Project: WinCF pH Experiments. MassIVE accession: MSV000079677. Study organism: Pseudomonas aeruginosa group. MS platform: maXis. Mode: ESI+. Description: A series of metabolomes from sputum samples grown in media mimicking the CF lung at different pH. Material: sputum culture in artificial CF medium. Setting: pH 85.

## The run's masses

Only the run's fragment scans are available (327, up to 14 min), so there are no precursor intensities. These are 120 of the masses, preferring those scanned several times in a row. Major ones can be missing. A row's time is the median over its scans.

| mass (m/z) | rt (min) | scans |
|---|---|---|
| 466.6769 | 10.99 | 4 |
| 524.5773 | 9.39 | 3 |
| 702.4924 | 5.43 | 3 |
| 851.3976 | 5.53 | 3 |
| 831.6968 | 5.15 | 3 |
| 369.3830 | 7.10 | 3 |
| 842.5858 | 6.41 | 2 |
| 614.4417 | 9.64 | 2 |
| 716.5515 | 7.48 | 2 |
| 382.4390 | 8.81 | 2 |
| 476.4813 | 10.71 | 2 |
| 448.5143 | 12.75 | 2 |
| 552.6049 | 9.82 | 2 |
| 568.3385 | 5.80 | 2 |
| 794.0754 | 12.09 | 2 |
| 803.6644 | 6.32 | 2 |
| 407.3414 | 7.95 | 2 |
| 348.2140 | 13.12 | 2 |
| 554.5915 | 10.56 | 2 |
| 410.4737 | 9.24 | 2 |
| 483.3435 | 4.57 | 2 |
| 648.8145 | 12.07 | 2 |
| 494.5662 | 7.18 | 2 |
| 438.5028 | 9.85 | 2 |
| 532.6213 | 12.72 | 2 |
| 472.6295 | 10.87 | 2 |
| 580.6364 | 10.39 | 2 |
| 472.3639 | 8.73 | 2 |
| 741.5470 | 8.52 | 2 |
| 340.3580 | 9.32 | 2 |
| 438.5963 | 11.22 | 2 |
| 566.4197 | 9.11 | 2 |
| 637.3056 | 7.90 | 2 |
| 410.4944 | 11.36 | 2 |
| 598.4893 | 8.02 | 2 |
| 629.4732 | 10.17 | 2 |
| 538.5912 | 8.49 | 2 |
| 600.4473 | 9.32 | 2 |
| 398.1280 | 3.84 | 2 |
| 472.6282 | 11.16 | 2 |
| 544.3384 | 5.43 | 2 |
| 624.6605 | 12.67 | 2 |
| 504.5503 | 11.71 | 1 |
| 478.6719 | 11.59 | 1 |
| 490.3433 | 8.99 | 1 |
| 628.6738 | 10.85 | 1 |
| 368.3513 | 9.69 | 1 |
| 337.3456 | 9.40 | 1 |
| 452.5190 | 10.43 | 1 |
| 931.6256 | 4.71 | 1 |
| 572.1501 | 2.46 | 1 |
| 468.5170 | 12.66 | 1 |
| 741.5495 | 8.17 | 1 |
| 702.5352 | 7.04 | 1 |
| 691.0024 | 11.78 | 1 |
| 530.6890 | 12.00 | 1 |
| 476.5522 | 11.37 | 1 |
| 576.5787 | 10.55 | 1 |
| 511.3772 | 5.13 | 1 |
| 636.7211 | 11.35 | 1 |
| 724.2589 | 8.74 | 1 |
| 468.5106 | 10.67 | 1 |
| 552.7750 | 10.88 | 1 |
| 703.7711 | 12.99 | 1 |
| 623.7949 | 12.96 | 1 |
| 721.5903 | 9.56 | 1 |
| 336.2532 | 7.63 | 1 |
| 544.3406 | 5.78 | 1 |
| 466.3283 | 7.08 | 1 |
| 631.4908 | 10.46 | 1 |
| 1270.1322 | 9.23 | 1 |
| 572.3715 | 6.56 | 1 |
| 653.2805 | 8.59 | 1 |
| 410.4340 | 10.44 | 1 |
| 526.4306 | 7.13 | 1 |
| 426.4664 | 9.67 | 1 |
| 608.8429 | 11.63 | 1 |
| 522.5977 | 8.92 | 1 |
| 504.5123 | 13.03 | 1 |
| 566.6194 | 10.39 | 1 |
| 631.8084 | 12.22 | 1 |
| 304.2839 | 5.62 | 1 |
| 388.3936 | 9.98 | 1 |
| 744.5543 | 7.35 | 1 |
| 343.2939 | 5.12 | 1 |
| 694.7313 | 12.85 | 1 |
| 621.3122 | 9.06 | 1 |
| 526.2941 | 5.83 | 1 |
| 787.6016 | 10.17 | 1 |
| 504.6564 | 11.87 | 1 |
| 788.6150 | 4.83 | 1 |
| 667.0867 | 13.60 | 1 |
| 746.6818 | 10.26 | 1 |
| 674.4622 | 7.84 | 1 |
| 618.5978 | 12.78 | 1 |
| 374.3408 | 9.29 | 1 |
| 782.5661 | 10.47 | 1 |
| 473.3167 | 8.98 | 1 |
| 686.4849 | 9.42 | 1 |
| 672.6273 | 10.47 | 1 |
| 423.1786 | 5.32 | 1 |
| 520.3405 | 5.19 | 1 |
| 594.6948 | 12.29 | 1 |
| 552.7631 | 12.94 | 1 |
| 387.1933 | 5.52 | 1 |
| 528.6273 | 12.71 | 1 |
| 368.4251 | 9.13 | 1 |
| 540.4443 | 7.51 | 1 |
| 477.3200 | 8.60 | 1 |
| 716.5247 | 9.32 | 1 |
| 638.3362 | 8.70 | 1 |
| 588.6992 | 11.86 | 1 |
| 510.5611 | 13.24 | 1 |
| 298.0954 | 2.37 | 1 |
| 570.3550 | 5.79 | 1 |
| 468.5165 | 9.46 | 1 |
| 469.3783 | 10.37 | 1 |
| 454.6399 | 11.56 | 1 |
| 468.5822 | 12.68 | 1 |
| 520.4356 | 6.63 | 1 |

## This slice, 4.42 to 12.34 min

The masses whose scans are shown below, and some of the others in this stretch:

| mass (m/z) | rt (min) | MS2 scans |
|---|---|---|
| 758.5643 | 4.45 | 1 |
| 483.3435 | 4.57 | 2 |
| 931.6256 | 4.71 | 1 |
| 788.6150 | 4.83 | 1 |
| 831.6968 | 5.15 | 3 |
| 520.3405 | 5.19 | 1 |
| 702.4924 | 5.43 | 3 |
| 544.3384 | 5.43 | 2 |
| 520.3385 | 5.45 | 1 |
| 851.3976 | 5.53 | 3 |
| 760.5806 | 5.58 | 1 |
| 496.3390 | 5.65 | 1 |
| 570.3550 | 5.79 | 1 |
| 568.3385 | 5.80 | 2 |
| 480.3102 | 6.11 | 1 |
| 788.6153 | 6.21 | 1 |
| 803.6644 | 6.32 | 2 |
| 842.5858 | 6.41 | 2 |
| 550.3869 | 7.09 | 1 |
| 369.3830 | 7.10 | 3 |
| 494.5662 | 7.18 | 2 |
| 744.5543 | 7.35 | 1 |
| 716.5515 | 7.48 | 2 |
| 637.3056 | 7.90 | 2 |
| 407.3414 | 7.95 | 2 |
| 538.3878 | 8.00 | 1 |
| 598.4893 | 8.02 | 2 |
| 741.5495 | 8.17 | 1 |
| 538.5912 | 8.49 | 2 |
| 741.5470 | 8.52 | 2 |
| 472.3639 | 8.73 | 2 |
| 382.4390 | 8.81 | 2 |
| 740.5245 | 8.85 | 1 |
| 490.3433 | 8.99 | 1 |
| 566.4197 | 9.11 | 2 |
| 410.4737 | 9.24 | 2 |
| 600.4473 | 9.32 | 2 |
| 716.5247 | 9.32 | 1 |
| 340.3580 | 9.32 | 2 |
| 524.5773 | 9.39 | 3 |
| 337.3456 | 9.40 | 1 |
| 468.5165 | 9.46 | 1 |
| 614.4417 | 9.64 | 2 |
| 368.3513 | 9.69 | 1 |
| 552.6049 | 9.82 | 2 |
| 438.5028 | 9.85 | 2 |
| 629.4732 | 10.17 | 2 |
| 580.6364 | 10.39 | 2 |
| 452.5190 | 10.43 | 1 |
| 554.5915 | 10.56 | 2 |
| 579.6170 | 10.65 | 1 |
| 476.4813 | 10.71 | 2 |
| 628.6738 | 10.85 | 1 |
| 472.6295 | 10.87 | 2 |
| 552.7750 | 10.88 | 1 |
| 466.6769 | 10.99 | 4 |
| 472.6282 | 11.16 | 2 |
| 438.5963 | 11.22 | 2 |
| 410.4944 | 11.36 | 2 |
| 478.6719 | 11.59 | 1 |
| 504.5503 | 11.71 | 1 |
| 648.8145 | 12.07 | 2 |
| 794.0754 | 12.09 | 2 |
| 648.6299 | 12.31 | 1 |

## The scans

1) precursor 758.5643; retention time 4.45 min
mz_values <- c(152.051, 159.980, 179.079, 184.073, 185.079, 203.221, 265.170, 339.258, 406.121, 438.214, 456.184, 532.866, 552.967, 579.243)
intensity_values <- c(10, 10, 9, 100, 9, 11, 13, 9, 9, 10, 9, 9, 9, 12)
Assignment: Tentatively the lipid PC 34:2 (C42H80NO8P, [M+H]+). This scan alone may not settle the call.

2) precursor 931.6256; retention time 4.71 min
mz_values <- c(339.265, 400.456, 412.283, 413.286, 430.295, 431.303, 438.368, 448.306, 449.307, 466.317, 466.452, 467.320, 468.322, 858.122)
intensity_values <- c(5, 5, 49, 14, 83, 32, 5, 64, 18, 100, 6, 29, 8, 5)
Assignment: Ion formula C52H87N2O12+; adduct and structure open. Class: Steroids and steroid derivatives.

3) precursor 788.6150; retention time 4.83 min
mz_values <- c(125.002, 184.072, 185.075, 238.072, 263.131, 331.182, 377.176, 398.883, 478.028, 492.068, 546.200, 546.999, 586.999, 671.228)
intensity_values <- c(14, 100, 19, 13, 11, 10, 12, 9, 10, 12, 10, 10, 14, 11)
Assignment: phosphatidylcholine; PC 36:1; C44H86NO8P; [M+H]+.

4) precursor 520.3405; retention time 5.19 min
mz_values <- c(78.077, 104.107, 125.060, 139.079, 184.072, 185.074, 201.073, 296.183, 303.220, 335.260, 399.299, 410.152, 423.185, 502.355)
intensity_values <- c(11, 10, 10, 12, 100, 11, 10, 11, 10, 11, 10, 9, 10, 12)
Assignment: [M+H]+ of LPC 18:2, C26H50NO7P (rule-based lipid annotation).

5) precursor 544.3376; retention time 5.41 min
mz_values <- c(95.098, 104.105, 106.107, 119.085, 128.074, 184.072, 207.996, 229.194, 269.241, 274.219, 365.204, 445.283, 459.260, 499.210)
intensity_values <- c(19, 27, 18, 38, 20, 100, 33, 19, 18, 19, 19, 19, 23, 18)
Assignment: Lipid: LPC 20:4 (C28H50NO7P, [M+H]+).

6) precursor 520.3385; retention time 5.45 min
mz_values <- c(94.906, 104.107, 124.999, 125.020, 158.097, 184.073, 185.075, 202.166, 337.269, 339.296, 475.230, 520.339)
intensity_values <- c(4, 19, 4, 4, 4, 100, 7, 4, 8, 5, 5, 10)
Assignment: Lipid: LPC 18:2 (C26H50NO7P, [M+H]+).

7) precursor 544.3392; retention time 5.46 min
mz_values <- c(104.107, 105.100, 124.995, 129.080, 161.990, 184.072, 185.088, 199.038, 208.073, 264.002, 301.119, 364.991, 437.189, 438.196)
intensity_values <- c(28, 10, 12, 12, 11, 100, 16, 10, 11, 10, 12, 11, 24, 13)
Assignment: Level 3: LPC 20:4 | C28H50NO7P | [M+H]+. Double-bond position and branching are not determined.

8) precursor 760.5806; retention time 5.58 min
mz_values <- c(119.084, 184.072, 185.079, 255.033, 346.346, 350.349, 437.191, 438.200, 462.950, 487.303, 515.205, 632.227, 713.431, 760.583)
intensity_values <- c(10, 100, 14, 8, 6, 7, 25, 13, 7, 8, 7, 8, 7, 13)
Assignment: Fragments are those of a phosphatidylcholine. Mass fits PC 34:1, C42H82NO8P, as [M+H]+. Only the total of carbons and double bonds is known.

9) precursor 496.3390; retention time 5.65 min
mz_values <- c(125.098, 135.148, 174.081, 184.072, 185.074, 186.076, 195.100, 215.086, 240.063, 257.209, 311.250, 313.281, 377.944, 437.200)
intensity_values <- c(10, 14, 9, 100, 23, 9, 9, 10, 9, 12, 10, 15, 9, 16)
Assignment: lysophosphatidylcholine; LPC 16:0; C24H50NO7P; [M+H]+.

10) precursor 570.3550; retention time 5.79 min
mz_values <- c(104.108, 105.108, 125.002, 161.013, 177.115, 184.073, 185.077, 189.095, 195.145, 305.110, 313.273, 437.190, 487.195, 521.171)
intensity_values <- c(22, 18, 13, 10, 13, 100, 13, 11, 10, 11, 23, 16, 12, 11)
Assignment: lysophosphatidylcholine; LPC 22:5; C30H52NO7P; [M+H]+.

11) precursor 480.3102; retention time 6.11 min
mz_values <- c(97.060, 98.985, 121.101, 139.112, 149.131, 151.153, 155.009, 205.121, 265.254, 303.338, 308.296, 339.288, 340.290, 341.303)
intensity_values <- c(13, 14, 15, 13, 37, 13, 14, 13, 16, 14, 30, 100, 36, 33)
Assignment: Fragments are those of a lysophosphatidylethanolamine. Mass fits LPE 18:1, C23H46NO7P, as [M+H]+. The chain is known only by its carbons and double bonds.

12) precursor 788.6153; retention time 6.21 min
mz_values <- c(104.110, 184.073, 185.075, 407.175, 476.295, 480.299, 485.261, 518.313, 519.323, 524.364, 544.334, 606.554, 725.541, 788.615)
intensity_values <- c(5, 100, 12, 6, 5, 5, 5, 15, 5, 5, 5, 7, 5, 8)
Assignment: phosphatidylcholine; PC 36:1; C44H86NO8P; [M+H]+.

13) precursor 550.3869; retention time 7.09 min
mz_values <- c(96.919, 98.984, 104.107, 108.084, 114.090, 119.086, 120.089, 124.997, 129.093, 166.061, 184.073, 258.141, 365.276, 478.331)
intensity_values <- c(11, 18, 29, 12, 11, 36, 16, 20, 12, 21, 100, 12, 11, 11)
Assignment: LPC 20:1, C28H56NO7P, [M+H]+; lysophosphatidylcholine by its class-specific fragments.

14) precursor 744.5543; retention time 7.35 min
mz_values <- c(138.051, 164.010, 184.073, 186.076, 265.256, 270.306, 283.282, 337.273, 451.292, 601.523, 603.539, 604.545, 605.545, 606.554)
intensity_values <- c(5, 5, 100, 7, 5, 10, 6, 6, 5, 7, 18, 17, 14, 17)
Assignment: Ion formula C41H79NO8P+; adduct and structure open. Class: Glycerophospholipids.

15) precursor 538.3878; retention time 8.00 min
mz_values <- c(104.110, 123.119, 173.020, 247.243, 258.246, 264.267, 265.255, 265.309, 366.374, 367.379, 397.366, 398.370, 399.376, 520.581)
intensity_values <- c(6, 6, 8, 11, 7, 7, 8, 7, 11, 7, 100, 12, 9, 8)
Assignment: Lipid: LPE 22:0 (C27H56NO7P, [M+H]+).

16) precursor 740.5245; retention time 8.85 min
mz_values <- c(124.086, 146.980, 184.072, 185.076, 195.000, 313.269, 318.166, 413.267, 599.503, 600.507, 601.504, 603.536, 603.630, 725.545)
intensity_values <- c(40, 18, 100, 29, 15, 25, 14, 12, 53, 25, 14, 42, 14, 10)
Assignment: Ion formula C41H75NO8P+; adduct and structure open. Class: Glycerophospholipids.

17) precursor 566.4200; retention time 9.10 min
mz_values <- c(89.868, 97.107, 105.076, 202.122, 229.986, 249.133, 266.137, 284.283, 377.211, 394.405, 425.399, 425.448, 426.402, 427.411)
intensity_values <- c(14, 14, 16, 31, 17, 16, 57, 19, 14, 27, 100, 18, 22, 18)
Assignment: Level 3: LPE 24:0 | C29H60NO7P | [M+H]+.

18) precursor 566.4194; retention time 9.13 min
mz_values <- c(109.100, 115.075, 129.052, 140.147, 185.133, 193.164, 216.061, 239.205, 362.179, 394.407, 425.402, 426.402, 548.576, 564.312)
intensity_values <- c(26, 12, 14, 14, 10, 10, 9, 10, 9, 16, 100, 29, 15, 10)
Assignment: lysophosphatidylethanolamine; LPE 24:0; C29H60NO7P; [M+H]+.

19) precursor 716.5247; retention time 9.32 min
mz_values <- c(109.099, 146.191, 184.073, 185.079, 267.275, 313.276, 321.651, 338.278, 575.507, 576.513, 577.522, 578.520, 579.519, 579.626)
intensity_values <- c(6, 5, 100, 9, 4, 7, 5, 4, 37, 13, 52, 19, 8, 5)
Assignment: Ion formula C39H75NO8P+; adduct and structure open. Class: Glycerophospholipids.

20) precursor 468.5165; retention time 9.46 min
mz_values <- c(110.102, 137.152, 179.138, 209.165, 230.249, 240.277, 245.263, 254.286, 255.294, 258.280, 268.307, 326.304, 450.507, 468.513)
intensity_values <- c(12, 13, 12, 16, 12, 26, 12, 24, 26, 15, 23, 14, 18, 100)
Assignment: Neutral losses: H2O to 450.507. Ion formula probably C31H66NO+. This scan alone may not settle the call.

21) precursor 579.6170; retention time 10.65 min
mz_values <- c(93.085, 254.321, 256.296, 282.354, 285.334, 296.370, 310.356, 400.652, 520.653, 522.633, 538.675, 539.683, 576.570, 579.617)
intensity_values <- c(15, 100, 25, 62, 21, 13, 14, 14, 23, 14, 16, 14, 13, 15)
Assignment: Formula: undetermined. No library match.

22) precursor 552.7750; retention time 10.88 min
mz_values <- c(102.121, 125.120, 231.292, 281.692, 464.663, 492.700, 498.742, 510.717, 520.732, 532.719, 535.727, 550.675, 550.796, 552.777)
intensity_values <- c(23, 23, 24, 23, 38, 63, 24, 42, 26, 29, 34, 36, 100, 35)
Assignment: Neutral losses: 3 H2O to 498.742. Formula: undetermined. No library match.

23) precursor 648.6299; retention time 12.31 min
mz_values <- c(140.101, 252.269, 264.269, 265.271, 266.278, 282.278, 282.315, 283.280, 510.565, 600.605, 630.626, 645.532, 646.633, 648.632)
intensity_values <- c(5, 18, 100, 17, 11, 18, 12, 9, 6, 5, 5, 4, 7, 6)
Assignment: Cer 18:1;O2/24:1, C42H81NO3, [M+H]+; ceramide by its class-specific fragments.

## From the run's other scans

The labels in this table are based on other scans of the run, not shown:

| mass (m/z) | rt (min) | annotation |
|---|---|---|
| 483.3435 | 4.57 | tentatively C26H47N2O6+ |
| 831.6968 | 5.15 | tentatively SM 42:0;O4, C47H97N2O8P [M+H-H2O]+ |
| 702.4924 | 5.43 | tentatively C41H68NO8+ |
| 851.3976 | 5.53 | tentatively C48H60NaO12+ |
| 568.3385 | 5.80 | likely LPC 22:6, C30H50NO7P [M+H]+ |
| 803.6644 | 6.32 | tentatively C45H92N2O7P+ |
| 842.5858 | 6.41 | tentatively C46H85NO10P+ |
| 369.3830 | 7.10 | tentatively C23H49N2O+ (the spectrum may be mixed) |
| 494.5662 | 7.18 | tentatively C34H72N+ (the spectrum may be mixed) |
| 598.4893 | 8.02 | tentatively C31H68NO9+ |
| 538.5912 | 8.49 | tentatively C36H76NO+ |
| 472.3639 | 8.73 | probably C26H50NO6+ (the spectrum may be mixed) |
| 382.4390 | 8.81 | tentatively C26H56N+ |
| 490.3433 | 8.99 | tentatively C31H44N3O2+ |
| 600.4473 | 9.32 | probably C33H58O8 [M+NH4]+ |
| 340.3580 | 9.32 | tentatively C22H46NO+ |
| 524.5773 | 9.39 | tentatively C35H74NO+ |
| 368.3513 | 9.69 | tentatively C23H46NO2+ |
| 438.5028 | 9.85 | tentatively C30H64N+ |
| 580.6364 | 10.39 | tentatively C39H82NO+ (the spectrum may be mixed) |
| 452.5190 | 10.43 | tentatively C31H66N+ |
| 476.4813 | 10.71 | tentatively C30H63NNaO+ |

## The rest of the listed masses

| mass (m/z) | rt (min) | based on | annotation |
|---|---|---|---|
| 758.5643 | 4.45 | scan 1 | tentatively PC 34:2, C42H80NO8P [M+H]+ |
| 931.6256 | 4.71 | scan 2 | C52H87N2O12+ |
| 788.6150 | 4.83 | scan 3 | PC 36:1, C44H86NO8P [M+H]+ |
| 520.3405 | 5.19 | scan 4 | LPC 18:2, C26H50NO7P [M+H]+ |
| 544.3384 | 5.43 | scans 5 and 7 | LPC 20:4, C28H50NO7P [M+H]+ |
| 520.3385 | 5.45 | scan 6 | LPC 18:2, C26H50NO7P [M+H]+ |
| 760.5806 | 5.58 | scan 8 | PC 34:1, C42H82NO8P [M+H]+ |
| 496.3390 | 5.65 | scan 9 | LPC 16:0, C24H50NO7P [M+H]+ |
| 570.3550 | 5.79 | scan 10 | LPC 22:5, C30H52NO7P [M+H]+ |
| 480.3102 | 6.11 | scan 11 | LPE 18:1, C23H46NO7P [M+H]+ |
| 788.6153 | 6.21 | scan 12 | PC 36:1, C44H86NO8P [M+H]+ |
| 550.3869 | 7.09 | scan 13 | LPC 20:1, C28H56NO7P [M+H]+ |
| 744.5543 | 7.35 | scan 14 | C41H79NO8P+ |
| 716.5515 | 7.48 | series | likely a PEG-type polymer or detergent, in a series with steps of C2H4O |
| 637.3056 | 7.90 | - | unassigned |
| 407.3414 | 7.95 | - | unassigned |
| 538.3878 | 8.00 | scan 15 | LPE 22:0, C27H56NO7P [M+H]+ |
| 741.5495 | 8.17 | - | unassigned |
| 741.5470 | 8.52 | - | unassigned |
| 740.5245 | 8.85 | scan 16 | C41H75NO8P+ |
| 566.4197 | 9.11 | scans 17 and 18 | LPE 24:0, C29H60NO7P [M+H]+ |
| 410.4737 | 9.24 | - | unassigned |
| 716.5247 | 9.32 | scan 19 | C39H75NO8P+ |
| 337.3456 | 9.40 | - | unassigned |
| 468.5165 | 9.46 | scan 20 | tentatively C31H66NO+ |
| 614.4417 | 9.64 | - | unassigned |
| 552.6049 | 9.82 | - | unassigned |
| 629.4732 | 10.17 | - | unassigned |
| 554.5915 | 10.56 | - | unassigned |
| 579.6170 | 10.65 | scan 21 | unassigned |
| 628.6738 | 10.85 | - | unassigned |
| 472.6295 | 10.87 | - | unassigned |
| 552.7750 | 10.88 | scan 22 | unassigned |
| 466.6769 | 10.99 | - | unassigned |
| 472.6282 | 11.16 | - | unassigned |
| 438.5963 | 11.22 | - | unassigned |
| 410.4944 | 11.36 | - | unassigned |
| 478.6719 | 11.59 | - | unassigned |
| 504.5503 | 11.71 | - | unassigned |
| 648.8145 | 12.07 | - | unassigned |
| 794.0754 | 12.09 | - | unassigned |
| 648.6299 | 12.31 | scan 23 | Cer 18:1;O2/24:1, C42H81NO3 [M+H]+ |